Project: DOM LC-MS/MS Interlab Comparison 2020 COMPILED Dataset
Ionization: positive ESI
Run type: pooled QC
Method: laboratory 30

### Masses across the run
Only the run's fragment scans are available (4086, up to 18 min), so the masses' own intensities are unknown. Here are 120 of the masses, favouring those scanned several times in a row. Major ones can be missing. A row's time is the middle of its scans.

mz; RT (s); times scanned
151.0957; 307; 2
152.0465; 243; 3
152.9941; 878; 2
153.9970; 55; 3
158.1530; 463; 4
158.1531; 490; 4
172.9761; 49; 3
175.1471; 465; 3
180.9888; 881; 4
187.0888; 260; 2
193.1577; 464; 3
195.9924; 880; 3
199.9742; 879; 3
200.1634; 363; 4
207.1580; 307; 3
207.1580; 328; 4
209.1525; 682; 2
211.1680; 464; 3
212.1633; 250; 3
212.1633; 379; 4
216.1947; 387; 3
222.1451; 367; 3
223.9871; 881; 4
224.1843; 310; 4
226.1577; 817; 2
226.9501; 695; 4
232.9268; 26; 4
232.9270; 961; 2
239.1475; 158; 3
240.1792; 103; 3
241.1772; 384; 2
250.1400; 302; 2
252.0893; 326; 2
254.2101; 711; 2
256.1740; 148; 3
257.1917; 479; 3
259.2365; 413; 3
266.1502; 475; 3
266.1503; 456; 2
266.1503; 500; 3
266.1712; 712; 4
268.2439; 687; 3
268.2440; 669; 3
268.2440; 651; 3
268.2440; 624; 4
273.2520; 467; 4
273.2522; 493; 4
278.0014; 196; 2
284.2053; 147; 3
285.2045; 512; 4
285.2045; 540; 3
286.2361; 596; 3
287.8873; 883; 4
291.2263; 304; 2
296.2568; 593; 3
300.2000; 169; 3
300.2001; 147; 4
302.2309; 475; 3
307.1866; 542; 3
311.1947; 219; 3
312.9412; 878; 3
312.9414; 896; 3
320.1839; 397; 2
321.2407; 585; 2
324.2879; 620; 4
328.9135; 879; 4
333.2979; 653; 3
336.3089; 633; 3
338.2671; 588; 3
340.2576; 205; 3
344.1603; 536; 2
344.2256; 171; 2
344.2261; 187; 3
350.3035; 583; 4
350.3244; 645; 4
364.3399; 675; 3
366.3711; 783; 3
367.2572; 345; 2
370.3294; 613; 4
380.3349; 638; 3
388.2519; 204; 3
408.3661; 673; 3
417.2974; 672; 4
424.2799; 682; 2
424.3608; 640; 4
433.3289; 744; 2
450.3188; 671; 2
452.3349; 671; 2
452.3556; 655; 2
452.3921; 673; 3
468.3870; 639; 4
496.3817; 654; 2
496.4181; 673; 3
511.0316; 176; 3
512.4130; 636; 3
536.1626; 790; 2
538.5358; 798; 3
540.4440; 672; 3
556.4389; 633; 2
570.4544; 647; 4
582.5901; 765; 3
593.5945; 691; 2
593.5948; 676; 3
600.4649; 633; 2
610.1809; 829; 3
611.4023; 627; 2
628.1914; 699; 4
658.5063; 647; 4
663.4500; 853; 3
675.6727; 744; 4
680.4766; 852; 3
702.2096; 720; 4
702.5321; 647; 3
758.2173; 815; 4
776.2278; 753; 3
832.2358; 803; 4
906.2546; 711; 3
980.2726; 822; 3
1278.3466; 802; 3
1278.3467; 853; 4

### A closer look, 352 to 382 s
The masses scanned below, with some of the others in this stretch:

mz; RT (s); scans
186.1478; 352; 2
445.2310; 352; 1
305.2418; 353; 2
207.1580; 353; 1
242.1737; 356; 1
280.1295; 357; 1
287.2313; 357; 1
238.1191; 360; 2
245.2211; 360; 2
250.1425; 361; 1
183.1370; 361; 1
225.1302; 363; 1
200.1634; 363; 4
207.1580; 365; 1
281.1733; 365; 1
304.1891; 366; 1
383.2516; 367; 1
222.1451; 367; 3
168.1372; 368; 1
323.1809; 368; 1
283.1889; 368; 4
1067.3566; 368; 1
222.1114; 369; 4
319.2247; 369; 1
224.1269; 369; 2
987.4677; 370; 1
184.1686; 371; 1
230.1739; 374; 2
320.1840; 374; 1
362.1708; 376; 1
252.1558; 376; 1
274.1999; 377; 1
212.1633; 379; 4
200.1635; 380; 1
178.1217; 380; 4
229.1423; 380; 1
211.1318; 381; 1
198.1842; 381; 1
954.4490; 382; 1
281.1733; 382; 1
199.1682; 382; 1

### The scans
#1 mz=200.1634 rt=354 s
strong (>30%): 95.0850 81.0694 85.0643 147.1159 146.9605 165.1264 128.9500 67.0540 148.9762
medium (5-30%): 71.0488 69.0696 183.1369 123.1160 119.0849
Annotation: Fragment formulas: 165.1264 C11H17O+, 147.1159 C11H15+, 95.0850 C7H11+, 85.0643 C5H9O+, 81.0694 C6H9+, 67.0540 C5H7+. Ion formula C11H22NO2+; adduct and structure open.

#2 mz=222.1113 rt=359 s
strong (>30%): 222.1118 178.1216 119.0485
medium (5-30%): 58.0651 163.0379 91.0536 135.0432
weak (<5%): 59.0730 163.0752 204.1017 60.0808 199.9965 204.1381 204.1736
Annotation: Fragments: 178.1216 C11H16NO+, 119.0485 C8H7O+, 58.0651 C3H8N+. Ion formula C12H16NO3+; adduct and structure open.
Chance of each structure for C12H16NO3 [M]+:
- C[N+](C)(C)CC(=O)c1ccc(C(=O)O)cc1 (in silico): 0.09
- C[N+](C)(C)C(C(=O)O)C(=O)c1ccccc1 (in silico): 0.07
- none of these: 0.84

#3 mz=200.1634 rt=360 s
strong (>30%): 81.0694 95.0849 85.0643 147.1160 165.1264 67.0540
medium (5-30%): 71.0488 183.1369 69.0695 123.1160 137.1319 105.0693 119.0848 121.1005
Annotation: Assigned ions: 147.1160 C11H15+, 95.0849 C7H11+, 85.0643 C5H9O+, 81.0694 C6H9+. Ion formula C11H22NO2+; adduct and structure open.

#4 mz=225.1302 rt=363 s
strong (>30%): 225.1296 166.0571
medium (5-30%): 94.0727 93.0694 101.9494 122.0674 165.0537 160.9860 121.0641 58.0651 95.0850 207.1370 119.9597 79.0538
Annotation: Ion formula C12H18NO3+; adduct and structure open. What was isolated is the M+1 isotope of that ion.

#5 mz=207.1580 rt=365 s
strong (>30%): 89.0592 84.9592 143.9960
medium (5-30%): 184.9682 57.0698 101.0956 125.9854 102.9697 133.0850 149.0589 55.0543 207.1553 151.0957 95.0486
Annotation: Ion formula C10H23O4+; adduct and structure open. A better scan would help confirm this.

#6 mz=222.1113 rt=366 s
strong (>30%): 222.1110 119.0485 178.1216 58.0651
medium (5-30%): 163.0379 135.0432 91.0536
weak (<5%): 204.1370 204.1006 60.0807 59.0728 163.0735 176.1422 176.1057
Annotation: Fragment formulas: 178.1216 C11H16NO+, 119.0485 C8H7O+, 58.0651 C3H8N+. Ion formula C12H16NO3+; adduct and structure open.
Chance of each structure for C12H16NO3 [M]+:
- C[N+](C)(C)CC(=O)c1ccc(C(=O)O)cc1 (in silico): 0.09
- C[N+](C)(C)C(C(=O)O)C(=O)c1ccccc1 (in silico): 0.07
- none of these: 0.84

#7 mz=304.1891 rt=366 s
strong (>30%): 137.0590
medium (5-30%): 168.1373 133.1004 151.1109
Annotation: Assigned product ions: 168.1373 C10H18NO+, 137.0590 C8H9O2+, 133.1004 C10H13+. Ion formula C18H26NO3+; adduct and structure open. Likely class: Phenols.

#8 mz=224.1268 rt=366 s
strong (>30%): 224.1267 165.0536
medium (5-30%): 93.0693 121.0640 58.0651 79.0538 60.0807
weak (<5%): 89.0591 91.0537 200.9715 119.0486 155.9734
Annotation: Peaks explained: 165.0536 C9H9O3+, 121.0640 C8H9O+, 93.0693 C7H9+, 58.0651 C3H8N+. Ion formula C12H18NO3+; adduct and structure open.

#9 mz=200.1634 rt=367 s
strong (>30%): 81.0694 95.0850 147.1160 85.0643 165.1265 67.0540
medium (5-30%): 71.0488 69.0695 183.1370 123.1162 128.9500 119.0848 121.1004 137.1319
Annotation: Fragment formulas: 95.0850 C7H11+, 81.0694 C6H9+. Ion formula C11H22NO2+; adduct and structure open.

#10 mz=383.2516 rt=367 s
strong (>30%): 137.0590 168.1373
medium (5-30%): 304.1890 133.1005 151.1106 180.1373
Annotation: Assigned product ions: 168.1373 C10H18NO+, 137.0590 C8H9O2+. Formula C20H34N2O5 ([M+H]+), rings plus double bonds: 5. No structure assigned.

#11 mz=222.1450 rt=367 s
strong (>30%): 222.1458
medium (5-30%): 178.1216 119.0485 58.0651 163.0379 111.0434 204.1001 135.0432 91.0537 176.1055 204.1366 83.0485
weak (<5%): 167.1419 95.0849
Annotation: Ion formula C11H21NNaO2+; adduct and structure open. This ion alone may not settle the call.

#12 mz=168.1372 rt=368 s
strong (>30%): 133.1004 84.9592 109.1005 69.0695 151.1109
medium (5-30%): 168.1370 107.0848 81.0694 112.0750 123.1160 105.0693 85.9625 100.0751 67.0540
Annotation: Ion formula C10H18NO+; adduct and structure open.

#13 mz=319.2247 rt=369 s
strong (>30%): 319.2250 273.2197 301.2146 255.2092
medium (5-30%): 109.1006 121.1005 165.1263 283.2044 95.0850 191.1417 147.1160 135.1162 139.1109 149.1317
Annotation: Assigned ions: 301.2146 C20H29O2+, 273.2197 C19H29O+, 255.2092 C19H27+, 165.1263 C11H17O+, 121.1005 C9H13+, 109.1006 C8H13+. Ion formula C20H31O3+; adduct and structure open.

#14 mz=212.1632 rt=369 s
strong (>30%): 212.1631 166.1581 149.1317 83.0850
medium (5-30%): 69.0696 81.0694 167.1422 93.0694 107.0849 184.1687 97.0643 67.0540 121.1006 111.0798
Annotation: Peaks explained: 166.1581 C11H20N+, 149.1317 C11H17+, 83.0850 C6H11+, 69.0696 C5H9+. Level 3: related to the [M+H-H2O]+ ion of Dodecanedioic acid, O=C(O)CCCCCCCCCCC(=O)O, with +HN -O (-0.9840 Da). Ion formula C12H22NO2+. The link is tentative.

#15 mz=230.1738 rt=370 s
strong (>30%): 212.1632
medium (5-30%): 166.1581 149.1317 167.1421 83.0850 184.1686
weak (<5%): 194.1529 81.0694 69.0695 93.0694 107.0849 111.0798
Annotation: Fragments: 212.1632 C12H22NO2+, 167.1421 C11H19O+, 166.1581 C11H20N+, 149.1317 C11H17+. C12H24NO3+; most likely C12H23NO3 as [M+H]+. No structure assigned. Likely class: Fatty Acyls.
Chance of each structure for C12H23NO3 [M+H]+:
- 12-amino-12-oxododecanoic acid, NC(=O)CCCCCCCCCCC(=O)O (in silico): 0.21
- none of these: 0.79

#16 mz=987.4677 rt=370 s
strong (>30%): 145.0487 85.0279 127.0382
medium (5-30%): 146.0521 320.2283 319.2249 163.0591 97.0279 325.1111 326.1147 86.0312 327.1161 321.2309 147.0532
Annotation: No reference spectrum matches. No formula scored well. Low-mass fragments fit 163.0591 C6H11O5+, 145.0487 C6H9O4+, 127.0382 C6H7O3+, 97.0279 C5H5O2+, 85.0279 C4H5O2+. Commonly read as 163.0591 (hexose oxonium), though other structures fit.

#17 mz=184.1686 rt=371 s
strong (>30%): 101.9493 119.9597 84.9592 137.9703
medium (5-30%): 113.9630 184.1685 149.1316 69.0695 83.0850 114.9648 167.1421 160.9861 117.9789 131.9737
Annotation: Fragments: 149.1316 C11H17+, 83.0850 C6H11+, 69.0695 C5H9+. Ion formula C11H22NO+; adduct and structure open. Much of the strong signal is not assigned to this ion.

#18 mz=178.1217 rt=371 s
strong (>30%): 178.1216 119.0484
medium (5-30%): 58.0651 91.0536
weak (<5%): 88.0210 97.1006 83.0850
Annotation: Fragment formulas: 119.0484 C8H7O+, 97.1006 C7H13+, 91.0536 C7H7+, 58.0651 C3H8N+. Ion formula C11H16NO+; adduct and structure open. Likely class: Benzene and substituted derivatives.

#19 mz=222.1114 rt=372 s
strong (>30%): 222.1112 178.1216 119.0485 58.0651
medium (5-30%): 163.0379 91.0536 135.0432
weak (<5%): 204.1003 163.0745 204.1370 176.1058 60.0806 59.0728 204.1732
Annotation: Peaks explained: 178.1216 C11H16NO+, 163.0379 C9H7O3+, 119.0485 C8H7O+, 58.0651 C3H8N+. Ion formula C12H16NO3+; adduct and structure open.
Chance of each structure for C12H16NO3 [M]+:
- C[N+](C)(C)CC(=O)c1ccc(C(=O)O)cc1 (in silico): 0.09
- C[N+](C)(C)C(C(=O)O)C(=O)c1ccccc1 (in silico): 0.07
- none of these: 0.84

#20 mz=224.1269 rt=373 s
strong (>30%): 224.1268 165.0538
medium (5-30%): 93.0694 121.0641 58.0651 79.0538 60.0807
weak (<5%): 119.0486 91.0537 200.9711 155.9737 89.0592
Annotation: Fragments: 165.0538 C9H9O3+, 121.0641 C8H9O+, 93.0694 C7H9+, 79.0538 C6H7+, 60.0807 C3H10N+, 58.0651 C3H8N+. Ion formula C12H18NO3+; adduct and structure open.

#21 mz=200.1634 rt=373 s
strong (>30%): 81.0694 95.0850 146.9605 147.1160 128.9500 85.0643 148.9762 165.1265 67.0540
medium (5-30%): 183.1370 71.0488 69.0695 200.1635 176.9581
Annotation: Fragments: 165.1265 C11H17O+, 147.1160 C11H15+, 95.0850 C7H11+, 85.0643 C5H9O+, 81.0694 C6H9+, 67.0540 C5H7+. Ion formula C11H22NO2+; adduct and structure open.

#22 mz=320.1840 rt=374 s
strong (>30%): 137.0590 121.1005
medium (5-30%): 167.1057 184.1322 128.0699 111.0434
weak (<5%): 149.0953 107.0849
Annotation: Fragments: 167.1057 C10H15O2+, 137.0590 C8H9O2+, 121.1005 C9H13+. C18H26NO4+; most likely C18H25NO4 as [M+H]+. No structure assigned.

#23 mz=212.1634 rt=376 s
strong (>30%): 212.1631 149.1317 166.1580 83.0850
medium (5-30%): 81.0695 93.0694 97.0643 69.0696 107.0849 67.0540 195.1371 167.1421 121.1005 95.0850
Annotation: Fragments: 166.1580 C11H20N+, 149.1317 C11H17+, 83.0850 C6H11+, 81.0695 C6H9+. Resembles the [M+H-H2O]+ spectrum of Dodecanedioic acid (O=C(O)CCCCCCCCCCC(=O)O, m/z 213.1485); the precursor differs by +HN -O. That gives C12H22NO2+. The formula is firmer than the structure.

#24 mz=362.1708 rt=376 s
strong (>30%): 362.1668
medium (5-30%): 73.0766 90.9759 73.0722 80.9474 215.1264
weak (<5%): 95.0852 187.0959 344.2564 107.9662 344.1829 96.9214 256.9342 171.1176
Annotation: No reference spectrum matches. No formula scored well. Low-mass fragments fit 95.0852 C7H11+.

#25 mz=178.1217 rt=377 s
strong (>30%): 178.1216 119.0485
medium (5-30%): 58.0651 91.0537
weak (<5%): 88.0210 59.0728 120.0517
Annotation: Assigned ions: 119.0485 C8H7O+, 58.0651 C3H8N+. Ion formula C11H16NO+; adduct and structure open. Likely class: Benzene and substituted derivatives.

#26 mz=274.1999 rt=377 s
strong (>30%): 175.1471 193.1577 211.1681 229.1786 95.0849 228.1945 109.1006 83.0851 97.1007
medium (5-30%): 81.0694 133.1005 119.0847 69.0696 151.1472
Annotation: Fragments: 229.1786 C13H25O3+, 228.1945 C13H26NO2+, 211.1681 C13H23O2+, 193.1577 C13H21O+, 175.1471 C13H19+, 95.0849 C7H11+. Ion formula C14H28NO4+; adduct and structure open.

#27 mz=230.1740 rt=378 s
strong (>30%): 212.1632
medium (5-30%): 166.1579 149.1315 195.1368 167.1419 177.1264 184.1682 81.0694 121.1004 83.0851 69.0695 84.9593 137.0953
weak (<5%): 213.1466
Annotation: Assigned product ions: 212.1632 C12H22NO2+, 166.1579 C11H20N+. C12H24NO3+; most likely C12H23NO3 as [M+H]+. No structure assigned.
Chance of each structure for C12H23NO3 [M+H]+:
- 12-amino-12-oxododecanoic acid, NC(=O)CCCCCCCCCCC(=O)O (in silico): 0.21
- none of these: 0.79

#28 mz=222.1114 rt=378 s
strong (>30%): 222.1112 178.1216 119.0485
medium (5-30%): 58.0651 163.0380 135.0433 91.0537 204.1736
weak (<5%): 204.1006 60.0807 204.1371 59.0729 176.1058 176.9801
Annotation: Assigned ions: 178.1216 C11H16NO+, 163.0380 C9H7O3+, 119.0485 C8H7O+, 58.0651 C3H8N+. Ion formula C12H16NO3+; adduct and structure open.
Chance of each structure for C12H16NO3 [M]+:
- C[N+](C)(C)CC(=O)c1ccc(C(=O)O)cc1 (in silico): 0.09
- C[N+](C)(C)C(C(=O)O)C(=O)c1ccccc1 (in silico): 0.07
- none of these: 0.84

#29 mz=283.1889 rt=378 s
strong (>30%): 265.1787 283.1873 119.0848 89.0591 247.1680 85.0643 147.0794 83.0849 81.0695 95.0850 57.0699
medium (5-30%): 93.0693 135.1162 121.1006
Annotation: Fragments: 265.1787 C16H25O3+, 247.1680 C16H23O2+, 147.0794 C10H11O+, 119.0848 C9H11+, 85.0643 C5H9O+, 83.0849 C6H11+. Ion formula C16H27O4+; adduct and structure open.

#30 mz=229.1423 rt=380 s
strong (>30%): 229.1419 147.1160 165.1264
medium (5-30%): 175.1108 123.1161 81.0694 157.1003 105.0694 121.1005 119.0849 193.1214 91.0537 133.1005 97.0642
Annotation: Assigned product ions: 175.1108 C12H15O+, 165.1264 C11H17O+, 147.1160 C11H15+. Lipid FA 12:2;O2 (C12H20O4, [M+H]+), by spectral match.

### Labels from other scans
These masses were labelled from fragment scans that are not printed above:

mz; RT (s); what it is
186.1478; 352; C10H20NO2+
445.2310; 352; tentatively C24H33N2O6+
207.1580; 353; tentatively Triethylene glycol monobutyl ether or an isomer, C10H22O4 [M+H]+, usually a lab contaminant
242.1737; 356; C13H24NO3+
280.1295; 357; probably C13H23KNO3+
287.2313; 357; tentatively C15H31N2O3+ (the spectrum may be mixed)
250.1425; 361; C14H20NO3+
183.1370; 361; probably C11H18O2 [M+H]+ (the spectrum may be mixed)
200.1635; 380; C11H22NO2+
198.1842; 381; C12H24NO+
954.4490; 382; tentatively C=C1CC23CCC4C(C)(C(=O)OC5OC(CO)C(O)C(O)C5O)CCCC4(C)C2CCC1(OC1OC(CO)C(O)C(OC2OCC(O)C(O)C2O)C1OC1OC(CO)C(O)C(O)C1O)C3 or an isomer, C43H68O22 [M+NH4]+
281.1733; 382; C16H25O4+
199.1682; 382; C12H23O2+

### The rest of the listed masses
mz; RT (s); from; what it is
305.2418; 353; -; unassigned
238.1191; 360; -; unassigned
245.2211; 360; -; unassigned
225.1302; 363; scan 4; perhaps an isotope peak of C12H18NO3+
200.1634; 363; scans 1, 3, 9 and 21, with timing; probably [M+NH4]+ of the molecule that gives 183.1370 (C11H18O2)
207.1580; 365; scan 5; probably C10H23O4+
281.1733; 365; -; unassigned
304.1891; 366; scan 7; C18H26NO3+
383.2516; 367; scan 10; probably C20H34N2O5 [M+H]+
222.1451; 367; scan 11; probably C11H21NNaO2+
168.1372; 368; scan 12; C10H18NO+
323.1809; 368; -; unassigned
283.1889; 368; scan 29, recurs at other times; C16H27O4+ (perhaps background, or a peak's tail)
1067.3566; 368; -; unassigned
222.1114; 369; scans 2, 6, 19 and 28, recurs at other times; C12H16NO3+ (perhaps background, or a peak's tail)
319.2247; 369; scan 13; C20H31O3+
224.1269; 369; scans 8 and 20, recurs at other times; C12H18NO3+ (perhaps background, or a peak's tail)
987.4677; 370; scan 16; unassigned
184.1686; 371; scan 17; probably C11H22NO+ (the spectrum may be mixed)
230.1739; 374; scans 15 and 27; probably C12H23NO3 [M+H]+
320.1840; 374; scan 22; probably C18H25NO4 [M+H]+
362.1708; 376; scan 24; unassigned
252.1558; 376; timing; probably [M+Na]+ of the molecule that gives 230.1739 (C12H23NO3)
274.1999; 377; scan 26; C14H28NO4+
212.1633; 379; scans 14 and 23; C12H22NO2+
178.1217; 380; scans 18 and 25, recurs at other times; C11H16NO+ (perhaps background, or a peak's tail)
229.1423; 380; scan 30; putatively FA 12:2;O2, C12H20O4 [M+H]+
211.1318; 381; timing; probably [M+H-H2O]+ of the molecule that gives 229.1423 (putatively FA 12:2;O2)

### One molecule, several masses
- At 361 s, 2 masses probably come from one molecule, C11H18O2: 183.1370 [M+H]+ and 200.1634 [M+NH4]+.
- At 374 s, 2 masses probably come from one molecule, C12H23NO3: 230.1739 [M+H]+ and 252.1558 [M+Na]+.
- At 380 s, 2 masses probably come from one molecule, putatively FA 12:2;O2 (C12H20O4): 229.1423 [M+H]+ and 211.1318 [M+H-H2O]+.